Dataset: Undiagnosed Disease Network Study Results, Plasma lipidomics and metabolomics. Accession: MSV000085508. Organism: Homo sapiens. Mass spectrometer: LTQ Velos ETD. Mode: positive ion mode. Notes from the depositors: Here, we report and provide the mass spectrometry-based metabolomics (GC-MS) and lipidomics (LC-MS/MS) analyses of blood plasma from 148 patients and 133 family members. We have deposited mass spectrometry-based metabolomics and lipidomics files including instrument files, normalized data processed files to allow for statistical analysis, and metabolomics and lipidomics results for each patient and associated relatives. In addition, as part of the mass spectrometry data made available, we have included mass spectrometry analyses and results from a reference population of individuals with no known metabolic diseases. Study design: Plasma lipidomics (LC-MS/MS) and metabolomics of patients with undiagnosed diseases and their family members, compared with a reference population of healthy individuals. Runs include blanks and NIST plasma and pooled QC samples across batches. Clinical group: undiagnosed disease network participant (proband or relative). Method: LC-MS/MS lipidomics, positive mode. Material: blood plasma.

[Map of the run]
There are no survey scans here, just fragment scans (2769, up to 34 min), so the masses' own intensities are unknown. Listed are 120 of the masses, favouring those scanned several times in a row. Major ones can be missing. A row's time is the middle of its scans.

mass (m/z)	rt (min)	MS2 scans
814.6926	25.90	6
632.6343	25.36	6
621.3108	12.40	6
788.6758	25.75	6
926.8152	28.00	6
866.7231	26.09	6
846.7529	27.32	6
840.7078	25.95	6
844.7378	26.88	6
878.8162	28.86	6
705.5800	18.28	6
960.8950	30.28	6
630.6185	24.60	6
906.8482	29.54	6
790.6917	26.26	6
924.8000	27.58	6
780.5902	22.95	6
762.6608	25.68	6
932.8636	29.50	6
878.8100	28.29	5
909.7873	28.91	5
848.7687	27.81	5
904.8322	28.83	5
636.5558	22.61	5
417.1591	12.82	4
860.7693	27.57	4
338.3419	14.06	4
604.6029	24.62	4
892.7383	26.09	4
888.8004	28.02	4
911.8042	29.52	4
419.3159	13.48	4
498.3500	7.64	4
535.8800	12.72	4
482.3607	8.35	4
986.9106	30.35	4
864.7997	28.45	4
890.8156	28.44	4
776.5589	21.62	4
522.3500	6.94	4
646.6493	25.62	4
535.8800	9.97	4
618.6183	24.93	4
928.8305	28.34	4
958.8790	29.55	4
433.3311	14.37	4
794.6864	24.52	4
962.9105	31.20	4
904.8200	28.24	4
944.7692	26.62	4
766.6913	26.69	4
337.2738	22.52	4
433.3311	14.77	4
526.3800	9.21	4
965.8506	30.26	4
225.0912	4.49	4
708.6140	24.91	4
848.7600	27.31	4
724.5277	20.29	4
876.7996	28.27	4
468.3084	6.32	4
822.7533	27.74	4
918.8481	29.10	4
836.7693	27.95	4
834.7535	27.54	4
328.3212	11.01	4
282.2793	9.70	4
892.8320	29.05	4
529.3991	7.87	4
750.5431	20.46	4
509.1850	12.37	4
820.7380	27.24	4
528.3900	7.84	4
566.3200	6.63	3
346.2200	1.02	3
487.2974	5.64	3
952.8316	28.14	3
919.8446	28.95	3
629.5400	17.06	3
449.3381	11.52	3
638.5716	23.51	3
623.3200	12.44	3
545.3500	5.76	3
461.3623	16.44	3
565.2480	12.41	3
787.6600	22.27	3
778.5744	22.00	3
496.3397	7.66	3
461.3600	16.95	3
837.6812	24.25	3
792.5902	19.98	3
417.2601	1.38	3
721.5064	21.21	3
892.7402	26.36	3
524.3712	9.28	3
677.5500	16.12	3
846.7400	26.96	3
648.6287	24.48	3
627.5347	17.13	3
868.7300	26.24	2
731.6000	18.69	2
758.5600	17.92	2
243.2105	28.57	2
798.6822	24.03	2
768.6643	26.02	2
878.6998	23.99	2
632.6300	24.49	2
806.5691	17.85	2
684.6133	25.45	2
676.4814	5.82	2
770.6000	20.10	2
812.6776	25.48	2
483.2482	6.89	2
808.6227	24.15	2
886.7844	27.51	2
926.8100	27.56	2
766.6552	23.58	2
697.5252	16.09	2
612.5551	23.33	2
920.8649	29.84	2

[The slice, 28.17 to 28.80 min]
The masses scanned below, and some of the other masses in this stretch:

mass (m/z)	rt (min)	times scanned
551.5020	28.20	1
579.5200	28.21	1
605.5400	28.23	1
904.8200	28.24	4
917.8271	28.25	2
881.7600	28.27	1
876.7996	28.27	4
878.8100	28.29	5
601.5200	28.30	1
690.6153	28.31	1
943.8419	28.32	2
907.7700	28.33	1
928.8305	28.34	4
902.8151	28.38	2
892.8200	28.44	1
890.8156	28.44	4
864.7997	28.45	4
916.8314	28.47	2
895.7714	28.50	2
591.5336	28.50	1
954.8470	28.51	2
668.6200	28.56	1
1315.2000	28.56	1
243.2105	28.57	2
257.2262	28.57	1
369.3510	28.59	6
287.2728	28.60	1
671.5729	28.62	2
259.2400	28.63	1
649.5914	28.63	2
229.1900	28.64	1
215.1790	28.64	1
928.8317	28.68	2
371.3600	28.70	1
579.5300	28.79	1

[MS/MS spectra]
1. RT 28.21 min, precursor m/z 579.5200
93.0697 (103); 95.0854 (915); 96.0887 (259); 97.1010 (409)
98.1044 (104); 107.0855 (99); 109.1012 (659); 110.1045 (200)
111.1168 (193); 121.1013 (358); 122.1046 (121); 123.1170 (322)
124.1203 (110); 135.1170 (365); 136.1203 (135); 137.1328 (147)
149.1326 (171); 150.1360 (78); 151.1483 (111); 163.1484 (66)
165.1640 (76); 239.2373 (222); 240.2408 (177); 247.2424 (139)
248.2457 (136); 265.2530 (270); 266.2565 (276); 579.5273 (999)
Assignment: Small ions: 165.1640 C12H21+, 163.1484 C12H19+, 151.1483 C11H19+, 149.1326 C11H17+, 137.1328 C10H17+, 135.1170 C10H15+, 123.1170 C9H15+, 121.1013 C9H13+, 111.1168 C8H15+, 109.1012 C8H13+, 107.0855 C8H11+, 97.1010 C7H13+, 95.0854 C7H11+, 93.0697 C7H9+.

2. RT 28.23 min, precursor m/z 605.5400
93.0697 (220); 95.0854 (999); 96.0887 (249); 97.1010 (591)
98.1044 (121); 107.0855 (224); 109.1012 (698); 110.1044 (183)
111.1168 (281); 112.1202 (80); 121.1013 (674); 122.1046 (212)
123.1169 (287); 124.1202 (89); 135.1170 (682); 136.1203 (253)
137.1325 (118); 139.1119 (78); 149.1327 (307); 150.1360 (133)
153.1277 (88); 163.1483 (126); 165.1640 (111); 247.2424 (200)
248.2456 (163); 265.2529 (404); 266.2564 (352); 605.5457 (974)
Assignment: Small ions: 165.1640 C12H21+, 163.1483 C12H19+, 153.1277 C10H17O+, 149.1327 C11H17+, 139.1119 C9H15O+, 137.1325 C10H17+, 135.1170 C10H15+, 123.1169 C9H15+, 121.1013 C9H13+, 111.1168 C8H15+, 109.1012 C8H13+, 107.0855 C8H11+, 97.1010 C7H13+, 95.0854 C7H11+, 93.0697 C7H9+. Ranked ion formulas (unconfirmed): C41H69N2O+, score 0.20.

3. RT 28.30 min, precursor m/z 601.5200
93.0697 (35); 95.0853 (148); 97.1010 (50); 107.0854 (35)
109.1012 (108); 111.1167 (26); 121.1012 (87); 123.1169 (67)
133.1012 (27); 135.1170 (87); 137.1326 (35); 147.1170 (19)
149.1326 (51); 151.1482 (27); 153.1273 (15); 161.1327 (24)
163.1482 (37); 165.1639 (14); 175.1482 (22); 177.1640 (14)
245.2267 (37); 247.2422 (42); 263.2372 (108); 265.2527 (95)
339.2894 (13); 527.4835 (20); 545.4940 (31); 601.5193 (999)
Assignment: Ion C39H69O4+, likely [M+H-H2O]+ of C39H70O5; structure open.
Annotated peaks:
- m/z 93.0697 C7H9+
- m/z 95.0853 C7H11+
- m/z 97.1010 C7H13+
- m/z 107.0854 C8H11+
- m/z 109.1012 C8H13+
- m/z 111.1167 C8H15+
- m/z 121.1012 C9H13+
- m/z 123.1169 C9H15+
- m/z 133.1012 C10H13+
- m/z 135.1170 C10H15+
- m/z 137.1326 C10H17+
- m/z 147.1170 C11H15+
- m/z 149.1326 C11H17+
- m/z 151.1482 C11H19+
- m/z 153.1273 C10H17O+
- m/z 161.1327 C12H17+
- m/z 163.1482 C12H19+
- m/z 165.1639 C12H21+
- m/z 175.1482 C13H19+
- m/z 177.1640 C13H21+
- m/z 245.2267 C18H29+
- m/z 247.2422 C18H31+
- m/z 263.2372 C18H31O+
- m/z 265.2527 C18H33O+
- m/z 339.2894 C21H39O3+
- m/z 527.4835 C36H63O2+ (loss of C3H6O2)
- m/z 545.4940 C36H65O3+ (loss of C3H4O)
- m/z 601.5193 precursor

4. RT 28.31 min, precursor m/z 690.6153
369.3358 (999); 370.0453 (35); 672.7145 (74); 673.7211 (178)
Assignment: Tentative composition C47H80NO2+. A better scan would help confirm this.

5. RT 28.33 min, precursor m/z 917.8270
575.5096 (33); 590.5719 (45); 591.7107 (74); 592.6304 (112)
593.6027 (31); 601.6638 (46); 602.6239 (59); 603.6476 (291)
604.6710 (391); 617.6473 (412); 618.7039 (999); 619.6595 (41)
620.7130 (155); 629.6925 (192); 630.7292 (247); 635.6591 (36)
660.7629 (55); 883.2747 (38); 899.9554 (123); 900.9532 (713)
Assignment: Tentative composition C57H109N2O6+. Another ion of the same compound would help confirm this.

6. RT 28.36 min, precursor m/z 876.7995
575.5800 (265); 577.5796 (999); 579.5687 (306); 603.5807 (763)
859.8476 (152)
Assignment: The ion is C55H106NO6+. Likely class: Glycerolipids. A better scan would help confirm this.
Annotated peaks:
- m/z 579.5687 C38H75O3+

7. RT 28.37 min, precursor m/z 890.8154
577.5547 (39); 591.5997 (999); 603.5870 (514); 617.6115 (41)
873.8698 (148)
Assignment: The ion is C56H108NO6+. A better scan would help confirm this.

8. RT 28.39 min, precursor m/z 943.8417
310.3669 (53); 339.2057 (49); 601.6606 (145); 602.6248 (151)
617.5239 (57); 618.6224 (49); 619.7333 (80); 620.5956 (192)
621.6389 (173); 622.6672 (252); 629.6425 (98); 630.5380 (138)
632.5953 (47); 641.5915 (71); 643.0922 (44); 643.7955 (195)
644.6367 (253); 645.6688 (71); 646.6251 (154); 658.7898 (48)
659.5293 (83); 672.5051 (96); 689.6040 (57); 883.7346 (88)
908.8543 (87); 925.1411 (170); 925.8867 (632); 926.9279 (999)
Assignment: Tentative composition C59H111N2O6+. Another ion of the same compound would help confirm this.

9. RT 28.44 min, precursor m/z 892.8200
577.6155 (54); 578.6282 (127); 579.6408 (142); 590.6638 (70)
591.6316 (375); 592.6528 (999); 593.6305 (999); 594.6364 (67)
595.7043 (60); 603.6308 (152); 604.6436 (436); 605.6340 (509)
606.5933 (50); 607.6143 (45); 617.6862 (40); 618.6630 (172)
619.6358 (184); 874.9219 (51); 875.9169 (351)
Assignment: Tentative composition C56H108NO6+. The selected precursor is its M+2 isotope peak.

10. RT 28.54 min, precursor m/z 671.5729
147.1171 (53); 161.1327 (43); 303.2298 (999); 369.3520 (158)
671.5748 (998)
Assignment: Tentatively the lipid CE 18:2 (C45H76O2, [M+Na]+).
Annotated peaks:
- m/z 147.1171 C11H15+
- m/z 161.1327 C12H17+
- m/z 303.2298 C18H32NaO2+
- m/z 369.3520 C27H45+
- m/z 671.5748 precursor

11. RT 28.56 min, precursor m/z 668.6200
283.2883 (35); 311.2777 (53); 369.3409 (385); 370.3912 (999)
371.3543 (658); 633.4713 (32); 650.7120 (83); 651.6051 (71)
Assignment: Tentative composition C41H82NO5+. A better scan would help confirm this.

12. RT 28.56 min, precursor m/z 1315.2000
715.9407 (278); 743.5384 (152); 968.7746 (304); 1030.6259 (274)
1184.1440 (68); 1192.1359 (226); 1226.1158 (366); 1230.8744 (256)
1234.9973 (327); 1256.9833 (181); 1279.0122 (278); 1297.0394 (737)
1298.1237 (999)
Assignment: The ion is C90H156NO4+. Another ion of the same compound would help confirm this.

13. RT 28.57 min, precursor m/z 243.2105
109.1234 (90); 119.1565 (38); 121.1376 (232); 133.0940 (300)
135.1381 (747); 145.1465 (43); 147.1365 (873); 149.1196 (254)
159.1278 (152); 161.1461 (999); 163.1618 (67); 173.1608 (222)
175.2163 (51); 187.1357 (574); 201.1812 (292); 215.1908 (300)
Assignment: The ion is C18H27+. A better scan would help confirm this. Some main peaks are unassigned, so the spectrum may be mixed.

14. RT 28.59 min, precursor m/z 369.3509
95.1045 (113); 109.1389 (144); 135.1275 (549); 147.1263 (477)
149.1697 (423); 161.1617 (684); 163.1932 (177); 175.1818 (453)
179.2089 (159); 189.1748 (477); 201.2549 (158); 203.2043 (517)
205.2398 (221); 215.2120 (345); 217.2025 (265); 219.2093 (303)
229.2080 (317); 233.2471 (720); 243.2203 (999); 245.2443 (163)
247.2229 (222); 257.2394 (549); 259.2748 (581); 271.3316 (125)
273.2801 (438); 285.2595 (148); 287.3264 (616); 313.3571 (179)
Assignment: The ion is C27H45+. A better scan would help confirm this. Some main peaks are unassigned, so the spectrum may be mixed.

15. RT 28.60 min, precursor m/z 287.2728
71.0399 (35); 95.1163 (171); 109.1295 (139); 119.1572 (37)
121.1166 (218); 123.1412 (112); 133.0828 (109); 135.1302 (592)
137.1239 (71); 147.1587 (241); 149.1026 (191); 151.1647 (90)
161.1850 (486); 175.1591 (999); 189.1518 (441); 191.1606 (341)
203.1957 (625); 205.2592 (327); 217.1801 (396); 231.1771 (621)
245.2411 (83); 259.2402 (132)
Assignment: The ion is C21H35+. A better scan would help confirm this. Some main peaks are unassigned, so the spectrum may be mixed.

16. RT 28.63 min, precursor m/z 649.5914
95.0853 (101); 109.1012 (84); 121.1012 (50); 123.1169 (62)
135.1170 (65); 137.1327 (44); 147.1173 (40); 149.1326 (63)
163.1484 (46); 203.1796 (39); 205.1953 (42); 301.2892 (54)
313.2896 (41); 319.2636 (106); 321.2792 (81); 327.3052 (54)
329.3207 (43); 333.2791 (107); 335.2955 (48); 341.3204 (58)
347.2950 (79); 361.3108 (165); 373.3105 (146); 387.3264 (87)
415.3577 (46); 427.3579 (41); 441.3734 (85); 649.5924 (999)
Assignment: Appears at about the same time as scan 10, and the two masses fit one molecule, C45H76O2, as [M+Na]+ there and [M+H]+ here. Tentatively the lipid CE 18:2 (C45H76O2, [M+H]+).
Annotated peaks:
- m/z 95.0853 C7H11+
- m/z 109.1012 C8H13+
- m/z 121.1012 C9H13+
- m/z 123.1169 C9H15+
- m/z 135.1170 C10H15+
- m/z 137.1327 C10H17+
- m/z 147.1173 C11H15+
- m/z 149.1326 C11H17+
- m/z 163.1484 C12H19+
- m/z 203.1796 C15H23+
- m/z 205.1953 C15H25+
- m/z 301.2892 C22H37+
- m/z 313.2896 C23H37+
- m/z 319.2636 C21H35O2+
- m/z 321.2792 C21H37O2+
- m/z 327.3052 C24H39+
- m/z 329.3207 C24H41+
- m/z 333.2791 C22H37O2+
- m/z 335.2955 C22H39O2+
- m/z 341.3204 C25H41+
- m/z 347.2950 C23H39O2+
- m/z 361.3108 C24H41O2+
- m/z 373.3105 C25H41O2+
- m/z 387.3264 C26H43O2+
- m/z 415.3577 C28H47O2+
- m/z 427.3579 C29H47O2+
- m/z 441.3734 C30H49O2+
- m/z 649.5924 precursor

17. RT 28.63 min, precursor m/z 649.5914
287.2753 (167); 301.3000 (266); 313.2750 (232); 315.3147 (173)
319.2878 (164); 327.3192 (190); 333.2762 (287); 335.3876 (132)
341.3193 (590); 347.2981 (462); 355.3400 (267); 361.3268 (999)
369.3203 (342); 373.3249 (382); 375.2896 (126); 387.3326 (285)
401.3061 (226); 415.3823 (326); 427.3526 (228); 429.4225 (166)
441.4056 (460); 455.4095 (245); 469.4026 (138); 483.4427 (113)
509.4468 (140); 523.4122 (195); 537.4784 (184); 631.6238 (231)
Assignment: Comes out with scan 10, and together they fit one molecule, C45H76O2, as [M+Na]+ there and [M+H]+ here. The ion is then C45H77O2+.

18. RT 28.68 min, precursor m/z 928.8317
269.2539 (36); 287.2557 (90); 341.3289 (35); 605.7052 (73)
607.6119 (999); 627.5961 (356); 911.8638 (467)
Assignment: The ion is C59H110NO6+. A better scan would help confirm this.

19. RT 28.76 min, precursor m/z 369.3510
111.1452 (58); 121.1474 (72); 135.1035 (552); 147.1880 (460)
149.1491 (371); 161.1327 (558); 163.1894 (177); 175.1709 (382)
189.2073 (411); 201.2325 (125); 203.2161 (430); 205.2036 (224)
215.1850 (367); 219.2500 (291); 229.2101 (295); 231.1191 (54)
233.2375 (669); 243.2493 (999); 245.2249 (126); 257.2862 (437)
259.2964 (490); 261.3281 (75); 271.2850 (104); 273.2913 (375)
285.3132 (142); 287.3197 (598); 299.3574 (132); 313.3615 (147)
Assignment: Tentative composition C27H45+. A better scan would help confirm this. Some main peaks are unassigned, so the spectrum may be mixed.

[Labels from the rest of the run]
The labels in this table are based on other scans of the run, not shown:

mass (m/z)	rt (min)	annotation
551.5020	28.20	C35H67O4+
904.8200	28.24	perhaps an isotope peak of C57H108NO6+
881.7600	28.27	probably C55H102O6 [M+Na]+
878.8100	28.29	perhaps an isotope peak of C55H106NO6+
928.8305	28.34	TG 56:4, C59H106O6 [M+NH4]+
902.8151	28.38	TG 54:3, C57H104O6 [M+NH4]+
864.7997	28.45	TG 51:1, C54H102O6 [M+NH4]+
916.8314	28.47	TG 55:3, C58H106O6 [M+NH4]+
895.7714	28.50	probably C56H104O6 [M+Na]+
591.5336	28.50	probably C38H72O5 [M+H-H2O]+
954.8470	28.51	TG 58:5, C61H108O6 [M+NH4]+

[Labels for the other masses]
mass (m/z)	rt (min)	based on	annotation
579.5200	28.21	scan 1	unknown
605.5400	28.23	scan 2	unknown
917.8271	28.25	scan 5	tentatively C57H109N2O6+
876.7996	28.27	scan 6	probably C55H106NO6+
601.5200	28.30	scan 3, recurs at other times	probably C39H70O5 [M+H-H2O]+ (perhaps background, or a peak's tail)
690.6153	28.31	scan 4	tentatively C47H80NO2+
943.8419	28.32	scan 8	tentatively C59H111N2O6+
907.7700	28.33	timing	probably [M+Na]+ of the molecule that gives 902.8151 (TG 54:3)
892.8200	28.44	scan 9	perhaps an isotope peak of C56H108NO6+
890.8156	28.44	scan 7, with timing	probably [M+NH4]+ of the molecule that gives 895.7714 (C56H104O6)
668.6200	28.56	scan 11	tentatively C41H82NO5+
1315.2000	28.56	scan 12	probably C90H156NO4+
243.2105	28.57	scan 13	probably C18H27+ (the spectrum may be mixed)
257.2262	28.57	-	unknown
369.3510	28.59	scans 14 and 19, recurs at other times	probably C27H45+ (the spectrum may be mixed) (perhaps background, or a peak's tail)
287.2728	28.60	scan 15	probably C21H35+ (the spectrum may be mixed)
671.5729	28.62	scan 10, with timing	probably [M+Na]+ of the molecule that gives 649.5914 (tentatively CE 18:2)
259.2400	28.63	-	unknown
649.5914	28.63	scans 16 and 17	tentatively CE 18:2, C45H76O2 [M+H]+
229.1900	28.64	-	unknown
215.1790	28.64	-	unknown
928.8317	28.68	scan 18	probably C59H110NO6+
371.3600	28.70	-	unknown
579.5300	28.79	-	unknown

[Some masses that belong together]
- At 28.38 min, 2 masses probably come from one molecule, TG 54:3 (C57H104O6): 902.8151 [M+NH4]+ and 907.7700 [M+Na]+.
- At 28.50 min, 2 masses probably come from one molecule, C56H104O6: 895.7714 [M+Na]+ and 890.8156 [M+NH4]+.
- At 28.63 min, 2 masses probably come from one molecule, tentatively CE 18:2 (C45H76O2): 649.5914 [M+H]+ and 671.5729 [M+Na]+.